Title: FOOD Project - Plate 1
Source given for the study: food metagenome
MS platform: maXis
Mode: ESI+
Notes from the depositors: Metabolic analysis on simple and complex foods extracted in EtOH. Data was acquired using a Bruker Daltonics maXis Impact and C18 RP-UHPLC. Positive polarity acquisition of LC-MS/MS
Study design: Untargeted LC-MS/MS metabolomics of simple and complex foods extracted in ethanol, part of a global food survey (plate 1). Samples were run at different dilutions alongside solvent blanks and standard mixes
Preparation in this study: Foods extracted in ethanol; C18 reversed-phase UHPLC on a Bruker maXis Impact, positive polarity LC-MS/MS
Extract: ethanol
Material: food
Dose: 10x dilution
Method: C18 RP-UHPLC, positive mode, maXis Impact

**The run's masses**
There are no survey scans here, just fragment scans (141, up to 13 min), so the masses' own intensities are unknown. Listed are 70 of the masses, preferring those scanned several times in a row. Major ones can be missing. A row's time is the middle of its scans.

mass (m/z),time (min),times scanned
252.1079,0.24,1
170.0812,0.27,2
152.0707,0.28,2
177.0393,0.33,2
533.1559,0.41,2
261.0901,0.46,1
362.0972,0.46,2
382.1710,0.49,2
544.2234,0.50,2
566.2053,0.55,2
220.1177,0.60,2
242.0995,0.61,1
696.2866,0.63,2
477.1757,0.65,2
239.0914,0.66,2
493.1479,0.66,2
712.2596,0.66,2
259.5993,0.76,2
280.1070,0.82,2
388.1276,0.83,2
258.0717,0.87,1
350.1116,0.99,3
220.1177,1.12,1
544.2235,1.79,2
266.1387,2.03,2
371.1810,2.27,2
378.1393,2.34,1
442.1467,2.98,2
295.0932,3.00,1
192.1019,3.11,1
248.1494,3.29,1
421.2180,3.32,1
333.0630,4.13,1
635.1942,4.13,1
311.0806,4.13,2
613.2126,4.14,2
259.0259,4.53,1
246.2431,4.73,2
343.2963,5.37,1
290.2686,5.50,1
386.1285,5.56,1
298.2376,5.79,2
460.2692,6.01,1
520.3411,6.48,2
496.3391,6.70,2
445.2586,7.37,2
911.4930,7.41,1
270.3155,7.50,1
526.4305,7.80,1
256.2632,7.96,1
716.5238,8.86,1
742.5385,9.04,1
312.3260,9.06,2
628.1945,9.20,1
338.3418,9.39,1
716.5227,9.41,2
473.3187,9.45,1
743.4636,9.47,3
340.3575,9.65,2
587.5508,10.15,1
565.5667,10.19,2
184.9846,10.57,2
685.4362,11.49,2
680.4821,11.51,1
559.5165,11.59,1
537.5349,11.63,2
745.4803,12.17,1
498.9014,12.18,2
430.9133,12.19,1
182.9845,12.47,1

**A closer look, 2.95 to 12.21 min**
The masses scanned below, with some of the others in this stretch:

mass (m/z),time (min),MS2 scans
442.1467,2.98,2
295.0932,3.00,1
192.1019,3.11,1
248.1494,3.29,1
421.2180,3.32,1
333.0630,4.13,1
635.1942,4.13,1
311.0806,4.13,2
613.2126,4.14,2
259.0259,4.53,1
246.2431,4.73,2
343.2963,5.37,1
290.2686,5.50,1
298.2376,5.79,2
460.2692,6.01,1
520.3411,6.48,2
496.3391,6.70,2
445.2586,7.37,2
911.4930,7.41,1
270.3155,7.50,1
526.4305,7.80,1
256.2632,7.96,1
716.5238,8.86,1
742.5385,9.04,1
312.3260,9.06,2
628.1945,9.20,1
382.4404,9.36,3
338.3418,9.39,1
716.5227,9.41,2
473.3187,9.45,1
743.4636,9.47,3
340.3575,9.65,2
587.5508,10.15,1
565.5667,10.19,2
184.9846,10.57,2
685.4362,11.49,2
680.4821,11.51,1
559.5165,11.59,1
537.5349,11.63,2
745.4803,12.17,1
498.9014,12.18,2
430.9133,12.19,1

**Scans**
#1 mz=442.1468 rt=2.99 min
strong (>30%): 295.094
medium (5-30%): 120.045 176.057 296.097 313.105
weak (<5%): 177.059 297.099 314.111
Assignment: [M+H]+, C19H19N7O6, Nc1nc(=O)c2nc(CNc3ccc(C(=O)NC(CCC(=O)O)C(=O)O)cc3)cnc2[nH]1, folic acid [level 2]

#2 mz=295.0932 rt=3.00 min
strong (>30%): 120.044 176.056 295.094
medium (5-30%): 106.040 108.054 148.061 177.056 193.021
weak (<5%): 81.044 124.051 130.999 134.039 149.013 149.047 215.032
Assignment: Fragments: 176.056 C7H6N5O+, 120.044 C7H6NO+, 106.040 C5H4N3+. Ion formula C14H11N6O2+; adduct and structure open. (p = 0.97) Class: Pteridines and derivatives.

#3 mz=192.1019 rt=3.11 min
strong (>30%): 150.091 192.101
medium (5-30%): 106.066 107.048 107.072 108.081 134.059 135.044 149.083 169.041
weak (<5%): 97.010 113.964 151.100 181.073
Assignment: Assigned ions: 150.091 C9H12NO+, 135.044 C8H7O2+, 134.059 C8H8NO+, 108.081 C7H10N+. Ion formula C11H14NO2+; adduct and structure open. (p = 1.00) Class: Pyridines and derivatives.

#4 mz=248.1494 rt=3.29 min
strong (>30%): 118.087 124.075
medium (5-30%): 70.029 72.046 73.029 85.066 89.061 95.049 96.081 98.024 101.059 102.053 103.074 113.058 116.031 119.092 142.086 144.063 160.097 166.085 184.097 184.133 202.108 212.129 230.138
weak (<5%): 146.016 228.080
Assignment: Likely CCOC(=O)CCNC(=O)C(O)C(C)(C)CO (C11H21NO5, [M+H]+). (p = 0.72). Class: Carboxylic acids and derivatives.
Ranked candidates for C11H21NO5 [M+H]+:
- CCOC(=O)CCNC(=O)C(O)C(C)(C)CO (0.72)
- none of these (0.28)

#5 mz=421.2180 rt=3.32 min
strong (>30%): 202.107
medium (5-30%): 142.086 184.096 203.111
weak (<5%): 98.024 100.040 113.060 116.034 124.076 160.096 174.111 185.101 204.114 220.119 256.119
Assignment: Tentatively CC(C)(CO)C(O)C(=O)NCCC(=O)OCC(C)(C)C(O)C(=O)NCCC(=O)O or a related isomer (C18H32N2O9, [M+H]+). (p = 0.51). Class: Carboxylic acids and derivatives.
Ranked candidates for C18H32N2O9 [M+H]+:
- CC(C)(CO)C(O)C(=O)NCCC(=O)OCC(C)(C)C(O)C(=O)NCCC(=O)O (0.28)
- CC(C)(CO)C(O)C(=O)NCCC(=O)OC(=O)CCNC(=O)C(O)C(C)(C)CO (0.26)
- none of these (0.46)

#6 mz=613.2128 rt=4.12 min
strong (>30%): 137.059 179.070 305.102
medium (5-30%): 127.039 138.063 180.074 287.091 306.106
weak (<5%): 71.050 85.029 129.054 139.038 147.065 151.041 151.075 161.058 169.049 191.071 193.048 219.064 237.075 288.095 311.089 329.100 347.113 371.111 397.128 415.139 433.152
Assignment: Putatively Neohesperidin dihydrochalcone (C28H36O15, [M+H]+): COc1ccc(CCC(=O)c2c(O)cc(OC3OC(CO)C(O)C(O)C3OC3OC(C)C(O)C(O)C3O)cc2O)cc1O A positional isomer or stereoisomer could give the same spectrum.

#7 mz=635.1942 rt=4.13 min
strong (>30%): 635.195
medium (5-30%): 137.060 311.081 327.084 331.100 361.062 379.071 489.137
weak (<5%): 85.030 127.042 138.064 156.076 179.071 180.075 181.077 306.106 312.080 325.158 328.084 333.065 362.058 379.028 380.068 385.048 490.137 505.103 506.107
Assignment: Elutes with scan 6, and the two masses fit one molecule, C28H36O15, as [M+H]+ there and [M+Na]+ here. Tentatively Neohesperidin dihydrochalcone, COc1ccc(CCC(=O)c2c(O)cc(OC3OC(CO)C(O)C(O)C3OC3OC(C)C(O)C(O)C3O)cc2O)cc1O or a related isomer (C28H36O15, [M+Na]+). (p = 0.56)

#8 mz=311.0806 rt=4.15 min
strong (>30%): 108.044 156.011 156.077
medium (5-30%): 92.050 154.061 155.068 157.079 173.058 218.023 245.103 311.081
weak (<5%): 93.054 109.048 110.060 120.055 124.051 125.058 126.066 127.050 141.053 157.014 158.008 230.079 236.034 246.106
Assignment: Ion formula C12H15N4O4S+; adduct and structure open. (p = 1.00) Class: Benzene and substituted derivatives.

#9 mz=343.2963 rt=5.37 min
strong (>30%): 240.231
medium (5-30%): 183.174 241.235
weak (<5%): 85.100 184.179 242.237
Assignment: Ion formula C19H39N2O3+; adduct and structure open.

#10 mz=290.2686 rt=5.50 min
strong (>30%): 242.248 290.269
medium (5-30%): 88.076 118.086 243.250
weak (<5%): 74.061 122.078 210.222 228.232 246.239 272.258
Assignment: C16H36NO3+; most likely C16H35NO3 as [M+H]+. No structure assigned. (p = 0.81). Class: Organonitrogen compounds.
Ranked candidates for C16H35NO3 [M+H]+:
- N,N-bis(2-hydroxyethyl)dodecan-1-amine oxide, CCCCCCCCCCCC[N+]([O-])(CCO)CCO (0.46)
- none of these (0.54)

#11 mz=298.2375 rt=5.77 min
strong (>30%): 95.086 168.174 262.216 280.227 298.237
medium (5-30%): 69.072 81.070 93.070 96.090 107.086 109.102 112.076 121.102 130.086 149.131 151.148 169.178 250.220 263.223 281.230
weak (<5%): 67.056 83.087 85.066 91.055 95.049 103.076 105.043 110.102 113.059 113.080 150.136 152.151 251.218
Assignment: Assigned ions: 280.227 C17H30NO2+, 262.216 C17H28NO+, 168.174 C11H22N+, 95.086 C7H11+. C17H32NO3+; most likely C17H31NO3 as [M+H]+. No structure assigned. (p = 0.78)

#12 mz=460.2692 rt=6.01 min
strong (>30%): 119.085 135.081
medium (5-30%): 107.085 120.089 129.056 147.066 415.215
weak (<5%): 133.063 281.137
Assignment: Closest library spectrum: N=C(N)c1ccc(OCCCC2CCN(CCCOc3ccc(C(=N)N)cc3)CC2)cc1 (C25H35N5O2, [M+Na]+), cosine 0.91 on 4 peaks; too weak to name it. Formula: undetermined. Small ions: 135.081 C9H11O+, 119.085 C9H11+, 107.085 C8H11+.

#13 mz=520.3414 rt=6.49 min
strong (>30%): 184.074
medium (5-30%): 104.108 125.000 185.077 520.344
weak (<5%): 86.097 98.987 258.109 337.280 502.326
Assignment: Peaks explained: 184.074 C5H15NO4P+, 125.000 C2H6O4P+, 104.108 C5H14NO+, 86.097 C5H12N+. Level 3: LPC 18:2 | C26H50NO7P | [M+H]+.

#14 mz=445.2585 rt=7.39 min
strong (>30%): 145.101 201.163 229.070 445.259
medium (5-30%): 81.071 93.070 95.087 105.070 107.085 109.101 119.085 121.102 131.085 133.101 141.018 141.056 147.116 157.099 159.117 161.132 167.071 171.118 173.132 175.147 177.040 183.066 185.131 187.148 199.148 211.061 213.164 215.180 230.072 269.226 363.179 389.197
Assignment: Ion formula probably C26H37O6+. (p = 0.52)

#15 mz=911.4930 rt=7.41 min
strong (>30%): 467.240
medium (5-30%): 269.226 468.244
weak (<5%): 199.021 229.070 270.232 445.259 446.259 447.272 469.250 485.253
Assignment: Ion formula probably C52H72NaO12+. (p = 0.70)

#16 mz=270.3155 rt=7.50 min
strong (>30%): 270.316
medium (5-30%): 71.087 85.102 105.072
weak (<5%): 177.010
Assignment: Ion formula C18H40N+; adduct and structure open.

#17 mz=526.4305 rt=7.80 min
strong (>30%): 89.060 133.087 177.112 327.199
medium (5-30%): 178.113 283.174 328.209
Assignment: C27H60NO8+; most likely C27H56O8 as [M+NH4]+. No structure assigned. (p = 0.97). Class: Organooxygen compounds.
Ranked candidates for C27H56O8 [M+NH4]+:
- CCCCCCCCCCCCCOCCOCCOCCOCCOCCOCCOCCO (0.19)
- CCCCCCCCCCCC(C)OCCOCCOCCOCCOCCOCCOCCO (in silico) (0.10)
- none of these (0.71)

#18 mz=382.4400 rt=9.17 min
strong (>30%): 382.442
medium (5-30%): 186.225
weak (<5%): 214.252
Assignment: Ion formula probably C26H56N+.

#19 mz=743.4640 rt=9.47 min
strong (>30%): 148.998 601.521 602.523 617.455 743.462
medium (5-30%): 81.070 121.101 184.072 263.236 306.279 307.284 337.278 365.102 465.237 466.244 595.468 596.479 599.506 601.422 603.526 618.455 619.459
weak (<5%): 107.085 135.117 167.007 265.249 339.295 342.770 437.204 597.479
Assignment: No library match. Formula: undetermined. Small ions: 121.101 C9H13+, 81.070 C6H9+.

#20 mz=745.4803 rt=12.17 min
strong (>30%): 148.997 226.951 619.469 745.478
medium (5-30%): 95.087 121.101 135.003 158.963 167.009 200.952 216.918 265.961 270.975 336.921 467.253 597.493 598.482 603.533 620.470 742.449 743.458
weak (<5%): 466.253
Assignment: C41H71NaO8P+; most likely C41H71O8P as [M+Na]+. No structure assigned.

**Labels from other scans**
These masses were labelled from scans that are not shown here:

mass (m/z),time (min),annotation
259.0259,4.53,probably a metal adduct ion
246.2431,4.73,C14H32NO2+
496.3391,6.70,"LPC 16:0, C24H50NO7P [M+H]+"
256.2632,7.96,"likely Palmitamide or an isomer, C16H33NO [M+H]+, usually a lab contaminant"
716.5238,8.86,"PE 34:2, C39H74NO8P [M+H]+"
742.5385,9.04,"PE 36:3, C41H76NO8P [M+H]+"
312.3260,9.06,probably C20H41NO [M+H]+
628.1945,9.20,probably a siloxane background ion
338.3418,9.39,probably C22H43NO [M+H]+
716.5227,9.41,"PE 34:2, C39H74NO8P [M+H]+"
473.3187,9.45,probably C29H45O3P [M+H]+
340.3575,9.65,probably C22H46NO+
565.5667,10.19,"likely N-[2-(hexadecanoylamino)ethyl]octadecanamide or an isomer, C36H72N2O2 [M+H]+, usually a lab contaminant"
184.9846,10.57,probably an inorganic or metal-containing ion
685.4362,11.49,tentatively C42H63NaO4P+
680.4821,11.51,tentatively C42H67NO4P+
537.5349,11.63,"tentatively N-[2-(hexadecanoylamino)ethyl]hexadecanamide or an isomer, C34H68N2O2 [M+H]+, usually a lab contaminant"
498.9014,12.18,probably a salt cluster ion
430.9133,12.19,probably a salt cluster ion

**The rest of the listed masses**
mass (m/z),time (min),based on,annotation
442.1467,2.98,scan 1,"putatively folic acid, C19H19N7O6 [M+H]+"
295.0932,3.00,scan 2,C14H11N6O2+
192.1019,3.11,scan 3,C11H14NO2+
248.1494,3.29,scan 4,"likely CCOC(=O)CCNC(=O)C(O)C(C)(C)CO, C11H21NO5 [M+H]+"
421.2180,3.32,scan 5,"tentatively CC(C)(CO)C(O)C(=O)NCCC(=O)OCC(C)(C)C(O)C(=O)NCCC(=O)O or an isomer, C18H32N2O9 [M+H]+"
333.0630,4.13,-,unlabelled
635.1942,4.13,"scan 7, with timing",probably [M+Na]+ of the molecule that gives 613.2126 (putatively Neohesperidin dihydrochalcone or an isomer)
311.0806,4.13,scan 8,C12H15N4O4S+
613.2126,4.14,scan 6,"putatively Neohesperidin dihydrochalcone or an isomer, C28H36O15 [M+H]+"
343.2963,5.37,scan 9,probably C19H39N2O3+
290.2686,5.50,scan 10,probably C16H35NO3 [M+H]+
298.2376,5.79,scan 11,probably C17H31NO3 [M+H]+
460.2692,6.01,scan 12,unlabelled
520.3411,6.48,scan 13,"LPC 18:2, C26H50NO7P [M+H]+"
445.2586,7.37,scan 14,tentatively C26H37O6+
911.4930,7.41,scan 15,tentatively C52H72NaO12+
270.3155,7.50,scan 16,probably C18H40N+
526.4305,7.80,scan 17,probably C27H56O8 [M+NH4]+
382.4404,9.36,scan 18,tentatively C26H56N+
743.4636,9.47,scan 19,unlabelled
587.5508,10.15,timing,"probably [M+Na]+ of the molecule that gives 565.5667 (likely N-[2-(hexadecanoylamino)ethyl]octadecanamide or an isomer), usually a lab contaminant"
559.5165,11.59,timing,"probably [M+Na]+ of the molecule that gives 537.5349 (tentatively N-[2-(hexadecanoylamino)ethyl]hexadecanamide or an isomer), usually a lab contaminant"
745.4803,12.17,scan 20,probably C41H71O8P [M+Na]+

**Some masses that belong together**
- At 4.14 min, 2 masses probably come from one molecule, putatively Neohesperidin dihydrochalcone or an isomer (C28H36O15): 613.2126 [M+H]+ and 635.1942 [M+Na]+.
- At 10.19 min, 2 masses probably come from one molecule, likely N-[2-(hexadecanoylamino)ethyl]octadecanamide or an isomer (C36H72N2O2), usually a lab contaminant: 565.5667 [M+H]+ and 587.5508 [M+Na]+.
- At 11.63 min, 2 masses probably come from one molecule, tentatively N-[2-(hexadecanoylamino)ethyl]hexadecanamide or an isomer (C34H68N2O2), usually a lab contaminant: 537.5349 [M+H]+ and 559.5165 [M+Na]+.